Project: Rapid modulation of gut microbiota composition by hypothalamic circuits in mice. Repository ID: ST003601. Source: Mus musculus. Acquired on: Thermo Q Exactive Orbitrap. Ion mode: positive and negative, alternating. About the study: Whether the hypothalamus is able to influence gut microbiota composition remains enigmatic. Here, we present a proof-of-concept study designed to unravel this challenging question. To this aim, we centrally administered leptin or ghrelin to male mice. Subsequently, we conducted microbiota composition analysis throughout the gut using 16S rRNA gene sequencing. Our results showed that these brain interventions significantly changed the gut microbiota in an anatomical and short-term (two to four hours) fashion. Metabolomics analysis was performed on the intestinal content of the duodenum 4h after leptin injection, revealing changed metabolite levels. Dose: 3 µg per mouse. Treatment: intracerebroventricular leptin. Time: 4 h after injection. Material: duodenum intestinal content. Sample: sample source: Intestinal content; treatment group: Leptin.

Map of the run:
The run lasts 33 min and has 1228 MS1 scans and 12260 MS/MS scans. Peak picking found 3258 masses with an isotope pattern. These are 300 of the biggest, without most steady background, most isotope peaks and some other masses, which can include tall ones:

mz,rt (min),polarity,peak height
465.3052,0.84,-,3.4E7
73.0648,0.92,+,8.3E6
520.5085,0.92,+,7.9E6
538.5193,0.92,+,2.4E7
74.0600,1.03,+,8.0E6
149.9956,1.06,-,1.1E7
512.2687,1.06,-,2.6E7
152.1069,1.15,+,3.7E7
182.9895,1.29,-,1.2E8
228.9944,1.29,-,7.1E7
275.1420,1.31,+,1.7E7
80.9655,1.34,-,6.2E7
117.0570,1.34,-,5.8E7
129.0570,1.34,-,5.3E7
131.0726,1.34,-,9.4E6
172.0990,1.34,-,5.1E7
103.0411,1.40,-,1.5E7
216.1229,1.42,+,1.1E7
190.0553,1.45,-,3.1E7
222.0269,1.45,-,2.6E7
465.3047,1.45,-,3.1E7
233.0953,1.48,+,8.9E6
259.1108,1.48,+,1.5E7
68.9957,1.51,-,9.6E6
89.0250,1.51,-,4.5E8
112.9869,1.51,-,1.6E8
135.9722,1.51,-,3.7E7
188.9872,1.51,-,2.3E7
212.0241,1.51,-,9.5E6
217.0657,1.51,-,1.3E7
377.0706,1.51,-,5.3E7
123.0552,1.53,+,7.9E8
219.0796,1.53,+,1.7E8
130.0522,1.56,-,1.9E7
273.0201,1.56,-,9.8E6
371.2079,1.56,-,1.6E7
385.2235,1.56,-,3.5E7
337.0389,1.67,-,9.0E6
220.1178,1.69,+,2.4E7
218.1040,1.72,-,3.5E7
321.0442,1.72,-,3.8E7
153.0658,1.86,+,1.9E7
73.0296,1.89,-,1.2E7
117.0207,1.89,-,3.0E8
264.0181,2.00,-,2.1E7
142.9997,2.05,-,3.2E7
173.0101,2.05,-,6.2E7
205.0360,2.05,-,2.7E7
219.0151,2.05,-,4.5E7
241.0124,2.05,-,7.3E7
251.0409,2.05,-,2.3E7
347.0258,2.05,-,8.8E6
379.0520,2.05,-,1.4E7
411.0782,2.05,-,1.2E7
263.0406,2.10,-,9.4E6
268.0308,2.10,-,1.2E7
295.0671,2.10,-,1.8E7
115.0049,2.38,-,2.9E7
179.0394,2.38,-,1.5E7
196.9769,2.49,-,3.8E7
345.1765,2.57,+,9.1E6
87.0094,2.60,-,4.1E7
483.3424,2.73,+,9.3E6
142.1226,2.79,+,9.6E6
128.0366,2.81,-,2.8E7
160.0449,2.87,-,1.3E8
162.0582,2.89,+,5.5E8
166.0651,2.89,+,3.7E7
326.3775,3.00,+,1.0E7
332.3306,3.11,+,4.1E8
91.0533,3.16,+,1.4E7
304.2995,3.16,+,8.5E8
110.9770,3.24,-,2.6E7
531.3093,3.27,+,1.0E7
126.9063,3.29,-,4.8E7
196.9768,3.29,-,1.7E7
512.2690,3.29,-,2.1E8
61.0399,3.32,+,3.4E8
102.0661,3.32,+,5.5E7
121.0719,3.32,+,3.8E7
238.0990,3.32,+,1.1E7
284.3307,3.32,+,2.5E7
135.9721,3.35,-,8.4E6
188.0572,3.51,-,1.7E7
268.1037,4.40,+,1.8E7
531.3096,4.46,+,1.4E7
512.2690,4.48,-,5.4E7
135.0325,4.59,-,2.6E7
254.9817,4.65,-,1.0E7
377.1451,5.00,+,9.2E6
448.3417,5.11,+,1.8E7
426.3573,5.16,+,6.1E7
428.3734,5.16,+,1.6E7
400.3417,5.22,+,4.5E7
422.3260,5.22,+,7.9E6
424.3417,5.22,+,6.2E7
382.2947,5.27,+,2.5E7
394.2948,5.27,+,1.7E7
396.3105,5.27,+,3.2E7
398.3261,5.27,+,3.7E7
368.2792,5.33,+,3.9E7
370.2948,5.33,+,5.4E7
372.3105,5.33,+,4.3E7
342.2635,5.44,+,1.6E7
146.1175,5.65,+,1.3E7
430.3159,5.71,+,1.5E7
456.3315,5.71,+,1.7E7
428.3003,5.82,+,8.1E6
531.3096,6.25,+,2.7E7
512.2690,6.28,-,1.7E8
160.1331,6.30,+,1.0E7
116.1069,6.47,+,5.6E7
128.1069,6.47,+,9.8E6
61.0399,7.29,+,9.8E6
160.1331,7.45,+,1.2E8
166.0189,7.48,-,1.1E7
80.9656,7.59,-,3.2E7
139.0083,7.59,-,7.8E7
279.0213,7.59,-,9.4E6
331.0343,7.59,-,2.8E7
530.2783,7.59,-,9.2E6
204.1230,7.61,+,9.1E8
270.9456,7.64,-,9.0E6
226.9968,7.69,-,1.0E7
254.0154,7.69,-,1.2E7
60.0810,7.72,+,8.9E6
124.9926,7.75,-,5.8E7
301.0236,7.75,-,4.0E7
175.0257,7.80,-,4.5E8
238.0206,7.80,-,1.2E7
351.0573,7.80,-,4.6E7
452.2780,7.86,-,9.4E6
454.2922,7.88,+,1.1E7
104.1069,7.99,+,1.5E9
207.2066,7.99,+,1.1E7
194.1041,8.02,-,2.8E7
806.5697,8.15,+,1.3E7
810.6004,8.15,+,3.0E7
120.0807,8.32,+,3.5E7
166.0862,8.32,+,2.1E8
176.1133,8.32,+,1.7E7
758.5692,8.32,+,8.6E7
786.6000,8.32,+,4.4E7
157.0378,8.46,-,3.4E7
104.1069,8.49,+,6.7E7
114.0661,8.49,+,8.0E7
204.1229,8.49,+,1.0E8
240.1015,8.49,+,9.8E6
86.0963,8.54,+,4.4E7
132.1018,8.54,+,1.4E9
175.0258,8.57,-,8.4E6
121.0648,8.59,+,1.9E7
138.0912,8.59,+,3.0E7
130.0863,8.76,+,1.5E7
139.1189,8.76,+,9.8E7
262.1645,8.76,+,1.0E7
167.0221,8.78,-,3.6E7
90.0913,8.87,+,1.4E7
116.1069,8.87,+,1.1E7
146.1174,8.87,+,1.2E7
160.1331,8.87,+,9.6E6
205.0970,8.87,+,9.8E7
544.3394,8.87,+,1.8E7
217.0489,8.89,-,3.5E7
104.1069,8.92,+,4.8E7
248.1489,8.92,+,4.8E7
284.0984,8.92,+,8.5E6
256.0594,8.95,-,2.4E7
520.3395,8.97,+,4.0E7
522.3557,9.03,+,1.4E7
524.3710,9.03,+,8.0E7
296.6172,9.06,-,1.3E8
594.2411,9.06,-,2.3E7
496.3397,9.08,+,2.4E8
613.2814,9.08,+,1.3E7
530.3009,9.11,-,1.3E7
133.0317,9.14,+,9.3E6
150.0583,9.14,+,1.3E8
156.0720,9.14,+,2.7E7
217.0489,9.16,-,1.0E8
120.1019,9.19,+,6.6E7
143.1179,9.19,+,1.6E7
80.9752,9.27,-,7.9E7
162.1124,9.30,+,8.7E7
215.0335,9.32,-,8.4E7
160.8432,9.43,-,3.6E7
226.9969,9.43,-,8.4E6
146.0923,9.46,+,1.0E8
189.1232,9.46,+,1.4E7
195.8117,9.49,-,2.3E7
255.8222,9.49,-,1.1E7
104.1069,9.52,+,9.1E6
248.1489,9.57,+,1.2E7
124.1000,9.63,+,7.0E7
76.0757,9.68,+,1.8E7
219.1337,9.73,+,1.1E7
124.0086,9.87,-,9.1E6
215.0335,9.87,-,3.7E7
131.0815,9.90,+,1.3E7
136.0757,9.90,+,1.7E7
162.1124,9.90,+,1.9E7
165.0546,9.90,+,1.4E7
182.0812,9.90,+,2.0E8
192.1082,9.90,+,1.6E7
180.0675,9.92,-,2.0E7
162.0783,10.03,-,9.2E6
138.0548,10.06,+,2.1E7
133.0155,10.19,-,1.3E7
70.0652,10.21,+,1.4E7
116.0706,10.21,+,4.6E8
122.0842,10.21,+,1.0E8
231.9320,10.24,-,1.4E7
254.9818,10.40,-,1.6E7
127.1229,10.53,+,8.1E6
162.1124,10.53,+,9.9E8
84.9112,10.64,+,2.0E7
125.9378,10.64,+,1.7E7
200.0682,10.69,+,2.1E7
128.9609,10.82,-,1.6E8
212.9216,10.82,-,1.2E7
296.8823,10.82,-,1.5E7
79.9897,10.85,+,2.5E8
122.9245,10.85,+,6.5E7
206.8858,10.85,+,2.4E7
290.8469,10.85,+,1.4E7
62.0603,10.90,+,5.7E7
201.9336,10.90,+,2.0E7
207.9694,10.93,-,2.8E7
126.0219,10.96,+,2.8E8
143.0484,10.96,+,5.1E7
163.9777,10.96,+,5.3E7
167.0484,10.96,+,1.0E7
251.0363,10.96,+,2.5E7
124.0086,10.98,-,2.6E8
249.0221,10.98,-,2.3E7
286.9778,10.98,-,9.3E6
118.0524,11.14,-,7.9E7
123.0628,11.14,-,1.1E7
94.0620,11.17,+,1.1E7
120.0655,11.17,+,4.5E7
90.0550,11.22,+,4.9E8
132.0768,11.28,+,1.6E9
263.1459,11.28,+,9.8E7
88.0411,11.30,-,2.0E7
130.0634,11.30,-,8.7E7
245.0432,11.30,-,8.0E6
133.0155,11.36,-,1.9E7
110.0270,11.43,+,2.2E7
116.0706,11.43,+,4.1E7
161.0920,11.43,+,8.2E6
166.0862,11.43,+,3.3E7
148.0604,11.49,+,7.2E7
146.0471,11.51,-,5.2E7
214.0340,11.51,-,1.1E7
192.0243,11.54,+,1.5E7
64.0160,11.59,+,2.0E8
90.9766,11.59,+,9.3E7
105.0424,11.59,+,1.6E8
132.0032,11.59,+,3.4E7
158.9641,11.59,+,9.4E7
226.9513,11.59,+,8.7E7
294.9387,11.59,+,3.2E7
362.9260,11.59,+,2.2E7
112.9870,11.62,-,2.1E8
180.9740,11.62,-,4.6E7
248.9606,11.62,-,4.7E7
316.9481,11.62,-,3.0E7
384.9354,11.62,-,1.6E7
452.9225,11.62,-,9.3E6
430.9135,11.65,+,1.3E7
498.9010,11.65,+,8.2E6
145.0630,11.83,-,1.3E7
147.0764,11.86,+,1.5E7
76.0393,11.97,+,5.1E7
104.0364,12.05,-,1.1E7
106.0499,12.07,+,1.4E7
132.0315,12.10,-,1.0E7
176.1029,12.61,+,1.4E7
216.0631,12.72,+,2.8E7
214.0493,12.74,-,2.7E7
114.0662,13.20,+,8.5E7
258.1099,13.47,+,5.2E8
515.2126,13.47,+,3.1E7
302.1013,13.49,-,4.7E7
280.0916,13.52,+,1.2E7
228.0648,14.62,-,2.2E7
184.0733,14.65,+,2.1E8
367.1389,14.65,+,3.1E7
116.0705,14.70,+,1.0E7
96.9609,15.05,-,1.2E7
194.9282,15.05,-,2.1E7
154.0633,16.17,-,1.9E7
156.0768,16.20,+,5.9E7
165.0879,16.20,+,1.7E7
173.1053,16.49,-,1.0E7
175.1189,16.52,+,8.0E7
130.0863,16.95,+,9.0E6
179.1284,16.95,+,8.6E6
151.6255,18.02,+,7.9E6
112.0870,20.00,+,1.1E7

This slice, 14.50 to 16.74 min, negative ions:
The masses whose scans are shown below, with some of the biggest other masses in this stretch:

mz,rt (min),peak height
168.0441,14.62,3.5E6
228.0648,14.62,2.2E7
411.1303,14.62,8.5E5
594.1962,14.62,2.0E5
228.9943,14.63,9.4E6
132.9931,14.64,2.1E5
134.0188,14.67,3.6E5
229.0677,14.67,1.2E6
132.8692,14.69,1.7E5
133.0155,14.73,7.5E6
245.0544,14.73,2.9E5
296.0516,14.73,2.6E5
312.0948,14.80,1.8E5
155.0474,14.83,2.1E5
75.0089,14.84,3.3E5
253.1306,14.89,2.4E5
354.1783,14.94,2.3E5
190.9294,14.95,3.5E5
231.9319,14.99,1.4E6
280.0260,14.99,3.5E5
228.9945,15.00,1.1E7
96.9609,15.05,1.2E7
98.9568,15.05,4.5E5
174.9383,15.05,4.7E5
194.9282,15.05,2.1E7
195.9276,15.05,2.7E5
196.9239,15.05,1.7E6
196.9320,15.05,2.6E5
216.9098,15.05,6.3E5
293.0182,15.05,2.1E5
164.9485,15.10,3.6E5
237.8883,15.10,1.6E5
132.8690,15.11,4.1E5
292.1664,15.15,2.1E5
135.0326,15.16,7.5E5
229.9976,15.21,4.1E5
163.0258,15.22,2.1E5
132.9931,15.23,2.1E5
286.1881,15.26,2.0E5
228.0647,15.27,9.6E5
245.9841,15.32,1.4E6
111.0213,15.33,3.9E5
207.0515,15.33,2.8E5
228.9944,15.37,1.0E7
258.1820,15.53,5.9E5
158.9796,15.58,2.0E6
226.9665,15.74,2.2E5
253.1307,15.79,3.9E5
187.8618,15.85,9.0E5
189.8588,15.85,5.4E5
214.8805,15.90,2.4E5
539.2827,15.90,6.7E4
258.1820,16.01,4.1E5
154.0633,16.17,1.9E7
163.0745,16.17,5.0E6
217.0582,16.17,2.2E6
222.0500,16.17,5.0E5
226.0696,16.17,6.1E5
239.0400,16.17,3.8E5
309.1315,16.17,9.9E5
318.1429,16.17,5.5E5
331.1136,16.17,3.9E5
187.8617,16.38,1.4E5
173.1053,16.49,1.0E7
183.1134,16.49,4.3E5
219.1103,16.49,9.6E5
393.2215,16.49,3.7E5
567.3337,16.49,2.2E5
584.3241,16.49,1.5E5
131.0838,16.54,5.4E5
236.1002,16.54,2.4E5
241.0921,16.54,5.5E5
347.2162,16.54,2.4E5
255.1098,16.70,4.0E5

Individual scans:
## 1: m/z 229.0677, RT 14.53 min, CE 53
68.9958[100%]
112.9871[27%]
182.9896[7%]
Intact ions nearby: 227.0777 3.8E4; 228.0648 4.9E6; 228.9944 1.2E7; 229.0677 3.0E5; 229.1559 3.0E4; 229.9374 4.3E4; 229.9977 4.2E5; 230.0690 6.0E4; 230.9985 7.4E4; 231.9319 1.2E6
Ion formula probably C6H15NO6P-. The selected precursor is its M+1 isotope peak. The spectrum may be mixed.

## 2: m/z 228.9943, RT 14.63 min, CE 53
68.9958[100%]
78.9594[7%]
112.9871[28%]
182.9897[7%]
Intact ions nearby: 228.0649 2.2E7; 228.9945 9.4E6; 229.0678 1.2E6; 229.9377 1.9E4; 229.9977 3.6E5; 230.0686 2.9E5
Ion formula probably C4H3F6O4-.
Peak assignments: 182.9897 C3HF6O2- (loss of CH2O2) | 68.9958 CF3-

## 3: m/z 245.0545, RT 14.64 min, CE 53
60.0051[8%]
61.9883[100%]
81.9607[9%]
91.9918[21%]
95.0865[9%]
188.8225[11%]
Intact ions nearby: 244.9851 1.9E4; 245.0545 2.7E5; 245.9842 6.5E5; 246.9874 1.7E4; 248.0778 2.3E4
Formula candidates: C5H14N2O7P-, score 0.12.

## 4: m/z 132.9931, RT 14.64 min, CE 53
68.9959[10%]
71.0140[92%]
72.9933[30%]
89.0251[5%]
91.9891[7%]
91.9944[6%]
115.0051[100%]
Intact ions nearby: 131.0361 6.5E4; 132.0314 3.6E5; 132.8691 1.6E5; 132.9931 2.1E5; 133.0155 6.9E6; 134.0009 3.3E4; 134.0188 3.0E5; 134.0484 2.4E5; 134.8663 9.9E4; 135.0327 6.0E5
Low-mass fragments fit 71.0140 C3H3O2-. The spectrum may be mixed.

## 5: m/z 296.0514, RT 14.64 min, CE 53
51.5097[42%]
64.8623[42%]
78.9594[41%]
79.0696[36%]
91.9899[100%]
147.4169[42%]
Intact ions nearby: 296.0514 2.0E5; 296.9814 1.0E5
Ion formula probably C7H16NNaO8P-. Another ion of the same compound would help confirm this.

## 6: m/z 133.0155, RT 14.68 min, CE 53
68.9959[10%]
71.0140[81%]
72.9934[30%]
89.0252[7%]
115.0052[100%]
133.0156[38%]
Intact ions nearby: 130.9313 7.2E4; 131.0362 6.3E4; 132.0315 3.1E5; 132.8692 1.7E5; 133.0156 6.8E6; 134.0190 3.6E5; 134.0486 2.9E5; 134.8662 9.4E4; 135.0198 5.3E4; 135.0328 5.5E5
Ion formula probably C5HN4O-. A better scan would help confirm this.

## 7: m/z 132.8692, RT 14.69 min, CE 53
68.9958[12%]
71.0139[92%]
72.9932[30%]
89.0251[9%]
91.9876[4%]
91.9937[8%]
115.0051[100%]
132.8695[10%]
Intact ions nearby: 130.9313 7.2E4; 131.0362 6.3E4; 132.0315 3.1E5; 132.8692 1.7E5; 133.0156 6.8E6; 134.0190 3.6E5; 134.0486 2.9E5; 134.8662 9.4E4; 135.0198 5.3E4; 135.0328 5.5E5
Not annotated. The spectrum may be mixed.

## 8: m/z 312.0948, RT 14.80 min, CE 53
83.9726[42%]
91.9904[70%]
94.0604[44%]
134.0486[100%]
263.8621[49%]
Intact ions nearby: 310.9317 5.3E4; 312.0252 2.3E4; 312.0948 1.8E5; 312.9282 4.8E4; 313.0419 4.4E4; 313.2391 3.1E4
Tentatively Adenosine, Nc1ncnc2c1ncn2C1OC(CO)C(O)C1O or a related isomer (C10H13N5O4, [M+HCOO]-).
Ranked candidates for C10H13N5O4 [M+HCOO]-: Adenosine, Nc1ncnc2c1ncn2C1OC(CO)C(O)C1O, p=0.41 | not listed, p=0.59
Peak assignments: 134.0486 C7H6N2O-•

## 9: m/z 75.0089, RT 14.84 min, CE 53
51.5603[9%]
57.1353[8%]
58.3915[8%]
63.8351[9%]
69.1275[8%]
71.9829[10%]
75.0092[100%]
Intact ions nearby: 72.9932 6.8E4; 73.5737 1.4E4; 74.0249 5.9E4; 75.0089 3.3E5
Ion formula probably C2H3O3-. May be an in-source fragment.

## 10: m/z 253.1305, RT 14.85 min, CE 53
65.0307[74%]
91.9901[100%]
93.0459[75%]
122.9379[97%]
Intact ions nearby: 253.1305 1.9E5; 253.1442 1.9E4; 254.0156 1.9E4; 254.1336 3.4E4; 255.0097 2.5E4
Likely histidyl-dl-valine, CC(C)C(NC(=O)C(N)Cc1cnc[nH]1)C(=O)O or a close isomer (C11H18N4O3, [M-H]-). A better scan would help confirm this.
Ranked candidates for C11H18N4O3 [M-H]-: histidyl-dl-valine, CC(C)C(NC(=O)C(N)Cc1cnc[nH]1)C(=O)O, p=0.28 | valylhistidine, CC(C)C(N)C(=O)NC(Cc1cnc[nH]1)C(=O)O, p=0.03 | not listed, p=0.69
Peak assignments: 93.0459 C5H5N2-

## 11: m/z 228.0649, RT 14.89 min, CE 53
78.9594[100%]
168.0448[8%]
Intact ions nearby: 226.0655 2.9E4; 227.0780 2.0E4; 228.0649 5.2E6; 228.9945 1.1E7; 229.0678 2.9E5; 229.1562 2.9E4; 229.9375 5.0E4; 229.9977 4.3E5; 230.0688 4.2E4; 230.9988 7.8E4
[M+HCOO]- of C5H14NO4P, probably Phosphocholine, C[N+](C)(C)CCOP(=O)([O-])O.
Ranked candidates: Phosphocholine, C[N+](C)(C)CCOP(=O)([O-])O as [M+HCOO]-, p=0.86 | Demanyl phosphate, CN(C)CCOP(=O)(O)O as [M+CH3COO]-, p=0.03 | not listed, p=0.11
Peak assignments: 78.9594 O3P- metaphosphate

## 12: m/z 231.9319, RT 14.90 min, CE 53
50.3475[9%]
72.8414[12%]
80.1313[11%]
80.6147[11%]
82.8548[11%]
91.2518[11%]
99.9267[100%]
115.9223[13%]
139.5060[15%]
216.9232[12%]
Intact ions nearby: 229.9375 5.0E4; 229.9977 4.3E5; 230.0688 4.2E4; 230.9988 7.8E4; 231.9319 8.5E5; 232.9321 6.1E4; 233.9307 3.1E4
Reads as inorganic or metal-containing ion. A better scan would help confirm this.

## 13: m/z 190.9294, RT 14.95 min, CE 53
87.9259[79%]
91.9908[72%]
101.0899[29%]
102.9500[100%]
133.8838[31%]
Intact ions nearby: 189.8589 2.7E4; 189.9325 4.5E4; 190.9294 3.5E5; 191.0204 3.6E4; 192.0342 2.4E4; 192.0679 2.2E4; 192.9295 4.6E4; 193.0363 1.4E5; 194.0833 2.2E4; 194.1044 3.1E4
Reads as inorganic or metal-containing ion.

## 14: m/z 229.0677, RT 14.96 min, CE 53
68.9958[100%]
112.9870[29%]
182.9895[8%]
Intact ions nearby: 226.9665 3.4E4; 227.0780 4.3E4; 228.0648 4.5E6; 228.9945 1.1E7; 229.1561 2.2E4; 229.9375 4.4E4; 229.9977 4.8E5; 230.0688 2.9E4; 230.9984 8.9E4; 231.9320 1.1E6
Ion formula probably C6H15NO6P-. The selected precursor is its M+1 isotope peak. The spectrum may be mixed.

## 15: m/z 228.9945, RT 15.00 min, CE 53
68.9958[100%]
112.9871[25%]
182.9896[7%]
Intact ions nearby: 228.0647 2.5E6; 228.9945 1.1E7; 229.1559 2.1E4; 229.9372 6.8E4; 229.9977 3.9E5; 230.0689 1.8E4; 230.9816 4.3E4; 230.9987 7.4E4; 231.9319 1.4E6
Ion formula probably C4H3F6O4-.
Peak assignments: 182.9896 C3HF6O2- (loss of CH2O2) | 68.9958 CF3-

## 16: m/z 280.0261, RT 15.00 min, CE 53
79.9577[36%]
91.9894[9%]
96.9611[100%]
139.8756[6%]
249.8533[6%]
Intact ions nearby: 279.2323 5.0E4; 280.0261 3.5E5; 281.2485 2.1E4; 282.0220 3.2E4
Reads as inorganic or metal-containing ion.

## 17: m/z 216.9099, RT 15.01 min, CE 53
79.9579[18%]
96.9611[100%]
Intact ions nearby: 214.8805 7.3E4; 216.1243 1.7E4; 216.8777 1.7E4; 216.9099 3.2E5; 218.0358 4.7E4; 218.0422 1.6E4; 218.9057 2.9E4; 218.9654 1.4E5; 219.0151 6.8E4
Reads as inorganic or metal-containing ion. A better scan would help confirm this.

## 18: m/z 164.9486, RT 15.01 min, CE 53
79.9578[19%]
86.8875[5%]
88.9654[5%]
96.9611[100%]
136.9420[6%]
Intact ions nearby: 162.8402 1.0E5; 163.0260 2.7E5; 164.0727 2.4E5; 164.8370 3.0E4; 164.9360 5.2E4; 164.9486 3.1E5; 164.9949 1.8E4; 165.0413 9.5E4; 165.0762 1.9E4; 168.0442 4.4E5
Reads as inorganic or metal-containing ion. A better scan would help confirm this.

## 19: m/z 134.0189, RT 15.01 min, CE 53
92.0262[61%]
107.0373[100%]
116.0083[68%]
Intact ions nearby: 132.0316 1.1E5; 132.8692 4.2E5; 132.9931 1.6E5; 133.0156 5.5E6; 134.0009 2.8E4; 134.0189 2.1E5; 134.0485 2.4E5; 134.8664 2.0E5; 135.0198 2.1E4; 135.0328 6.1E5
Ion formula probably C5HN4O-. The selected precursor is its M+1 isotope peak. The spectrum may be mixed.

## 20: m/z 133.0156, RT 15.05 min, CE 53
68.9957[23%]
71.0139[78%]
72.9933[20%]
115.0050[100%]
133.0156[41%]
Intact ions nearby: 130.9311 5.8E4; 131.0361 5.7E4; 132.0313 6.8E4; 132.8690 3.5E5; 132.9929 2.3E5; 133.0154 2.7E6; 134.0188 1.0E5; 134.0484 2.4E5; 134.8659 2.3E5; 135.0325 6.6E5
Ion formula probably C5HN4O-. A better scan would help confirm this.

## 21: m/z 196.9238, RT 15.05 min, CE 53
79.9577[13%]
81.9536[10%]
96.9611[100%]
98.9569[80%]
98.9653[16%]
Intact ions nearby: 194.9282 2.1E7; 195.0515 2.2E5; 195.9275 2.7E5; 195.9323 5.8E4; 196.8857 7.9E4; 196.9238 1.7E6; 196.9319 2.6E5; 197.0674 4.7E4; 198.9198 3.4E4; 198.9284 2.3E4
Reads as inorganic or metal-containing ion.

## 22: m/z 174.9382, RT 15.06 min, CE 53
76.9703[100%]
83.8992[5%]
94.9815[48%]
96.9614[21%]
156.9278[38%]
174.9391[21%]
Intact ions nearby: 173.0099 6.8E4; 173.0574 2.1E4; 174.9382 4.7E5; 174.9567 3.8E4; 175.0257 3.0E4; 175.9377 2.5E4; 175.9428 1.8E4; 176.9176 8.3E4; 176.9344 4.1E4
Reads as inorganic or metal-containing ion.

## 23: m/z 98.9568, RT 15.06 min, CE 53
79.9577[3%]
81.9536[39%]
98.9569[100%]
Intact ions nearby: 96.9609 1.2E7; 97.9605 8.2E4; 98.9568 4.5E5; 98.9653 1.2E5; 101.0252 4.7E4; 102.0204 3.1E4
Reads as inorganic or metal-containing ion.

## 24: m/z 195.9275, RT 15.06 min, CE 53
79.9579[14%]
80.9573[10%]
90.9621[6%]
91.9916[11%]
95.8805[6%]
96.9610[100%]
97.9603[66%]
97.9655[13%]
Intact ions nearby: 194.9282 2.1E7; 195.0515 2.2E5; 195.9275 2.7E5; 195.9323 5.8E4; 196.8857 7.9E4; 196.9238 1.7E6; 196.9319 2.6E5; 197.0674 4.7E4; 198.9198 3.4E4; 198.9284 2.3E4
Reads as inorganic or metal-containing ion.

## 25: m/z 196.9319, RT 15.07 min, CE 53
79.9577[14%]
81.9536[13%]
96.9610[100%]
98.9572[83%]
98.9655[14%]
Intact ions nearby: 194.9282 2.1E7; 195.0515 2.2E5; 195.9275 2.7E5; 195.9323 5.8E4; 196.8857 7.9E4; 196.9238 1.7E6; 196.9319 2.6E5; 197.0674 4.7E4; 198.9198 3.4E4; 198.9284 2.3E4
Reads as inorganic or metal-containing ion. The spectrum may be mixed.

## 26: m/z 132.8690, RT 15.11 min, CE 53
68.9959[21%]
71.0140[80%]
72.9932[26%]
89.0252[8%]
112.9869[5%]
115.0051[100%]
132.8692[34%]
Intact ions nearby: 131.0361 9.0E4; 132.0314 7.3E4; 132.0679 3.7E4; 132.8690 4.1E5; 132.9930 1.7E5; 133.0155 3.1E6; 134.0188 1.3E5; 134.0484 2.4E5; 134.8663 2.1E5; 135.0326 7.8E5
Unknown. The spectrum may be mixed.

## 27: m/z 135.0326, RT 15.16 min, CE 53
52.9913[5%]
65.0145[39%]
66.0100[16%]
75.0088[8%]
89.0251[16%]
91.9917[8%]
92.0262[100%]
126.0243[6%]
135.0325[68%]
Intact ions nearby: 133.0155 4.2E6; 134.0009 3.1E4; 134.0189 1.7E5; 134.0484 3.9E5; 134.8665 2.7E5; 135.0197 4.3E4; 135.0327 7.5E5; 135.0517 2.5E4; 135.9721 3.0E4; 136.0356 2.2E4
Losses from the precursor: HNCO to 92.0262.

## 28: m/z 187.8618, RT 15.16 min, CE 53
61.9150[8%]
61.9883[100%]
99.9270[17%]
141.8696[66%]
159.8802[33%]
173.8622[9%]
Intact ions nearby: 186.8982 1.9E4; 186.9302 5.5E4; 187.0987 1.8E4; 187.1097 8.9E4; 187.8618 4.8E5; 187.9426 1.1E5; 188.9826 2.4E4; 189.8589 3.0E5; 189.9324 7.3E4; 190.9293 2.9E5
Reads as inorganic or metal-containing ion.

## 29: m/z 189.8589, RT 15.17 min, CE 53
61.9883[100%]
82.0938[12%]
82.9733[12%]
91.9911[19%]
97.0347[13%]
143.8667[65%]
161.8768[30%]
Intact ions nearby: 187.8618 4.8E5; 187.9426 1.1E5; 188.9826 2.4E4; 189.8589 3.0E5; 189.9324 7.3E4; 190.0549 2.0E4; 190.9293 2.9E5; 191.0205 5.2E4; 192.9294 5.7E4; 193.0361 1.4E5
Reads as inorganic or metal-containing ion. A better scan would help confirm this.

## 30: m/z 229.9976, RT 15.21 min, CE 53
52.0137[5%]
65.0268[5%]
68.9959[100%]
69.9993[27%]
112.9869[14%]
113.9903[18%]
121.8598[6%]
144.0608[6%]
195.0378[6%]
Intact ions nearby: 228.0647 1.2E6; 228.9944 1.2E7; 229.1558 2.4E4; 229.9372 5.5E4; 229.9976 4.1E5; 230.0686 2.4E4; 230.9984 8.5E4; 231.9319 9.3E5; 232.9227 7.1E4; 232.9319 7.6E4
Ion formula probably C4H3F6O4-. The selected precursor is its M+1 isotope peak.

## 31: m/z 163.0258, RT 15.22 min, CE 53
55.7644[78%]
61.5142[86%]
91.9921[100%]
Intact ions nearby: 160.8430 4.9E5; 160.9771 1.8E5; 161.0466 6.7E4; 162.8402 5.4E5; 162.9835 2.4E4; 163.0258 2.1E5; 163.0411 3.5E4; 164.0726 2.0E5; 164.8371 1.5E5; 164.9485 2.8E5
Ion formula probably C6H3N4O2-. A better scan would help confirm this. The spectrum may be mixed.

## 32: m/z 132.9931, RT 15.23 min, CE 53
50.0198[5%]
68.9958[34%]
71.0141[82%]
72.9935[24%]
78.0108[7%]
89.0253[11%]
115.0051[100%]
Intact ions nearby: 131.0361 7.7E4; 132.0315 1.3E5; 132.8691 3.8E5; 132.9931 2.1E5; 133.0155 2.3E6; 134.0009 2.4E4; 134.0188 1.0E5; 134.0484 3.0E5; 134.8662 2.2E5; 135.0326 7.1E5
Low-mass fragments fit 71.0141 C3H3O2-. The spectrum may be mixed.

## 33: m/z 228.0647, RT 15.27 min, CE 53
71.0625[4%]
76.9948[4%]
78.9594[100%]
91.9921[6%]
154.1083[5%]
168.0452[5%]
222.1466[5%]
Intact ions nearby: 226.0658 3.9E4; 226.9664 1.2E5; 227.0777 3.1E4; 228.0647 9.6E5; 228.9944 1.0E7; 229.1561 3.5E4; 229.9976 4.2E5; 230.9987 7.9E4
Formula candidates: C6H15NO6P-, score 0.18.

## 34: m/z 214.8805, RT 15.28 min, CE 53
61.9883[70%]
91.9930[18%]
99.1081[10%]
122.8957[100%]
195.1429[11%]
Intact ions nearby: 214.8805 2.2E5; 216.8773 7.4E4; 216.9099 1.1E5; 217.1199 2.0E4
Reads as inorganic or metal-containing ion. A better scan would help confirm this.

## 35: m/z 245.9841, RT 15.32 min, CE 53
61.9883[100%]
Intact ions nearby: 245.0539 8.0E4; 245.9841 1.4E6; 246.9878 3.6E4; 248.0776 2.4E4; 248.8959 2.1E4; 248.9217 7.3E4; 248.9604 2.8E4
Formula candidates: C4H9NO7PS-, score 0.24.

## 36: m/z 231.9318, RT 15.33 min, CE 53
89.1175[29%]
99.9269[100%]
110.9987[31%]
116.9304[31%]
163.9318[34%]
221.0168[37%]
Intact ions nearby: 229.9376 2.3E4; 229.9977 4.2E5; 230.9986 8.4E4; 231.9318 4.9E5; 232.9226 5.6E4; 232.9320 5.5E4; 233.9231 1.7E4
Reads as inorganic or metal-containing ion. A better scan would help confirm this.

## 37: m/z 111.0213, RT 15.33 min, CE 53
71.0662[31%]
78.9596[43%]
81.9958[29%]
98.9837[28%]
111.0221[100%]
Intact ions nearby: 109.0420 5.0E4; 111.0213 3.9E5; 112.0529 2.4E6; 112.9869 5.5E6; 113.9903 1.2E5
Reads as inorganic or metal-containing ion. A better scan would help confirm this.

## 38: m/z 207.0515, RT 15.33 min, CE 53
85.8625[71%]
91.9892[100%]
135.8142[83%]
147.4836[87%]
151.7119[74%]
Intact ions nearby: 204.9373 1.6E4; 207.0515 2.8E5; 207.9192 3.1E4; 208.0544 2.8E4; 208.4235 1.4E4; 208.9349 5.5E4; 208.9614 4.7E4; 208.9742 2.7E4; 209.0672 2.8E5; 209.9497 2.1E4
Composition C7H11O7-; not identified further. A better scan would help confirm this. Some main peaks are unassigned, so the spectrum may be mixed.

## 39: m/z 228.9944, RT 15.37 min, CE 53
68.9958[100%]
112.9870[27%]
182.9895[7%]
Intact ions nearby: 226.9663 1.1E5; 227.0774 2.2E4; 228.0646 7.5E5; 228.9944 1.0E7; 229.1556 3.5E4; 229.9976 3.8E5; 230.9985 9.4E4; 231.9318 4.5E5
Ion formula probably C4H3F6O4-.
Peak assignments: 182.9895 C3HF6O2- (loss of CH2O2) | 68.9958 CF3-

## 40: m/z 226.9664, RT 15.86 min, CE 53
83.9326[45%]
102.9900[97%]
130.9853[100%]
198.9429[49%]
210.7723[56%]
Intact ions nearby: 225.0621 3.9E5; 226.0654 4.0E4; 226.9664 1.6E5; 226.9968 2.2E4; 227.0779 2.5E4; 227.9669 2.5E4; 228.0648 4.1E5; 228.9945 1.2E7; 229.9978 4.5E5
Reads as inorganic or metal-containing ion.

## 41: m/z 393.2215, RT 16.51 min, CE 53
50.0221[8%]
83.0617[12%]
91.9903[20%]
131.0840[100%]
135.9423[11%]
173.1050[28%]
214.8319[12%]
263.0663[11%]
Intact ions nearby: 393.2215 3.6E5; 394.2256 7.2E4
Low-mass fragments fit 173.1050 C6H13N4O2-, 83.0617 C4H7N2-.

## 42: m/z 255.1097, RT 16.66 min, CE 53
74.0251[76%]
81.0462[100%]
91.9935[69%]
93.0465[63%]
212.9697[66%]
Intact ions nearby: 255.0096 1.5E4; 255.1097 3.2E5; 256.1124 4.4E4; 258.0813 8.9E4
C10H15N4O4-; most likely C10H16N4O4 as [M-H]-. No structure assigned. Likely class: Carboxylic acids and derivatives.
Ranked candidates for C10H16N4O4 [M-H]-: Histidylthreonine, CC(O)C(NC(=O)C(N)Cc1c[nH]cn1)C(=O)O, p=0.19 | Thr-His, CC(O)C(N)C(=O)NC(Cc1cnc[nH]1)C(=O)O, p=0.03 | not listed, p=0.78
Peak assignments: 93.0465 C5H5N2- | 81.0462 C4H5N2- | 74.0251 C2H4NO2-

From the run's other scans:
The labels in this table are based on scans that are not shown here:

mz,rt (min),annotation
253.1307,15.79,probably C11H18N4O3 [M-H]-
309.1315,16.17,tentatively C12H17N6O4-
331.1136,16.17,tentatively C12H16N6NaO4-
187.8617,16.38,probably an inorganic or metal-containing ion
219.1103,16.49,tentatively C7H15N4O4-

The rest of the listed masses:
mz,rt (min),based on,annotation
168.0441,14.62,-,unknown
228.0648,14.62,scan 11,"likely Phosphocholine, C5H14NO4P [M+HCOO]-"
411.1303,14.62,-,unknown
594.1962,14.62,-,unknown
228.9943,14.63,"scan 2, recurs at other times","tentatively C4H3F6O4- (perhaps background, or a peak's tail)"
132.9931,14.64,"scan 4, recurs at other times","unknown (perhaps background, or a peak's tail)"
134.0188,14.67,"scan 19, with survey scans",probably an isotope peak of 133.0155
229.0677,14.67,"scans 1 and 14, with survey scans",probably an isotope peak of 228.0648
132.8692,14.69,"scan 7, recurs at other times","unknown (perhaps background, or a peak's tail)"
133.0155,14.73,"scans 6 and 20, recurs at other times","tentatively C5HN4O- (perhaps background, or a peak's tail)"
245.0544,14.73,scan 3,unknown
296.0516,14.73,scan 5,tentatively C7H16NNaO8P-
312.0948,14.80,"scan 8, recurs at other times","tentatively Adenosine or an isomer, C10H13N5O4 [M+HCOO]- (perhaps background, or a peak's tail)"
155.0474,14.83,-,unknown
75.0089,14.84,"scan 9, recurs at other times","tentatively C2H3O3- (perhaps background, or a peak's tail)"
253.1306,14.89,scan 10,"likely histidyl-dl-valine or an isomer, C11H18N4O3 [M-H]-"
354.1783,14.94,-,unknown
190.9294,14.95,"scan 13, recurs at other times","probably an inorganic or metal-containing ion (perhaps background, or a peak's tail)"
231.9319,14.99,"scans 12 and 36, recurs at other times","probably an inorganic or metal-containing ion (perhaps background, or a peak's tail)"
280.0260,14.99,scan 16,probably an inorganic or metal-containing ion
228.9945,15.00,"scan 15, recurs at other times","tentatively C4H3F6O4- (perhaps background, or a peak's tail)"
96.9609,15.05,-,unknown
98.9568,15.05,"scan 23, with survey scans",probably an isotope peak of 96.9609
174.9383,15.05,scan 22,probably an inorganic or metal-containing ion
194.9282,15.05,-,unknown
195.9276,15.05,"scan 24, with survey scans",probably an isotope peak of 194.9282
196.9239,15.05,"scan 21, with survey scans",probably an isotope peak of 194.9282
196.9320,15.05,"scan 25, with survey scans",probably an isotope peak of 194.9282
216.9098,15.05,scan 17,probably an inorganic or metal-containing ion
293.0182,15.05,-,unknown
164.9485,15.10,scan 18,probably an inorganic or metal-containing ion
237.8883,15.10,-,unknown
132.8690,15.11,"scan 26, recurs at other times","unknown (perhaps background, or a peak's tail)"
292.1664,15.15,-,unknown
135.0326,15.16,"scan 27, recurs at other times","unknown (perhaps background, or a peak's tail)"
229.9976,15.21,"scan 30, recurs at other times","perhaps an isotope peak of C4H3F6O4- (perhaps background, or a peak's tail)"
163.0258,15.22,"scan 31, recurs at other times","tentatively C6H3N4O2- (the spectrum may be mixed) (perhaps background, or a peak's tail)"
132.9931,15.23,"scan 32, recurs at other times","unknown (perhaps background, or a peak's tail)"
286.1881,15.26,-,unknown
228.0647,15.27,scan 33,unknown
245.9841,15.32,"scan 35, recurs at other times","unknown (perhaps background, or a peak's tail)"
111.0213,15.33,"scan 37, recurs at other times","probably an inorganic or metal-containing ion (perhaps background, or a peak's tail)"
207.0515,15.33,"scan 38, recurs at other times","probably C7H11O7- (the spectrum may be mixed) (perhaps background, or a peak's tail)"
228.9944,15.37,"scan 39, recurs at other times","tentatively C4H3F6O4- (perhaps background, or a peak's tail)"
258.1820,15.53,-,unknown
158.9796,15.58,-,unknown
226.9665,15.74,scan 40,probably an inorganic or metal-containing ion
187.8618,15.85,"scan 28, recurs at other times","probably an inorganic or metal-containing ion (perhaps background, or a peak's tail)"
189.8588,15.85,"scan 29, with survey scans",probably an isotope peak of 187.8618
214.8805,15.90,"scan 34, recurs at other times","probably an inorganic or metal-containing ion (perhaps background, or a peak's tail)"
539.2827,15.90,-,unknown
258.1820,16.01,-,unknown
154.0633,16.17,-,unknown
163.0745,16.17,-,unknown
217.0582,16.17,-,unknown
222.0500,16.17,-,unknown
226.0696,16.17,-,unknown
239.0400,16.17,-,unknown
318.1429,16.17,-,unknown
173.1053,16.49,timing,probably [M-H]- of the molecule that gives 219.1103 (tentatively C6H14N4O2)
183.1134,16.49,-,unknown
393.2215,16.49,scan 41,unknown
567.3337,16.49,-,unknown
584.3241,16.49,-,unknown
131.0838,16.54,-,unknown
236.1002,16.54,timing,probably [M+NO3]- of the molecule that gives 219.1103 (tentatively C6H14N4O2)
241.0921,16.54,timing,probably [M-H+HCOONa]- of the molecule that gives 219.1103 (tentatively C6H14N4O2)
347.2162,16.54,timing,probably [2M-H]- of the molecule that gives 219.1103 (tentatively C6H14N4O2)
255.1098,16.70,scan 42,probably C10H16N4O4 [M-H]-

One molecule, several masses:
- At 16.49 min, 5 masses probably come from one molecule, C6H14N4O2: 219.1103 [M+HCOO]-, 173.1053 [M-H]-, 236.1002 [M+NO3]-, 241.0921 [M-H+HCOONa]- and 347.2162 [2M-H]-.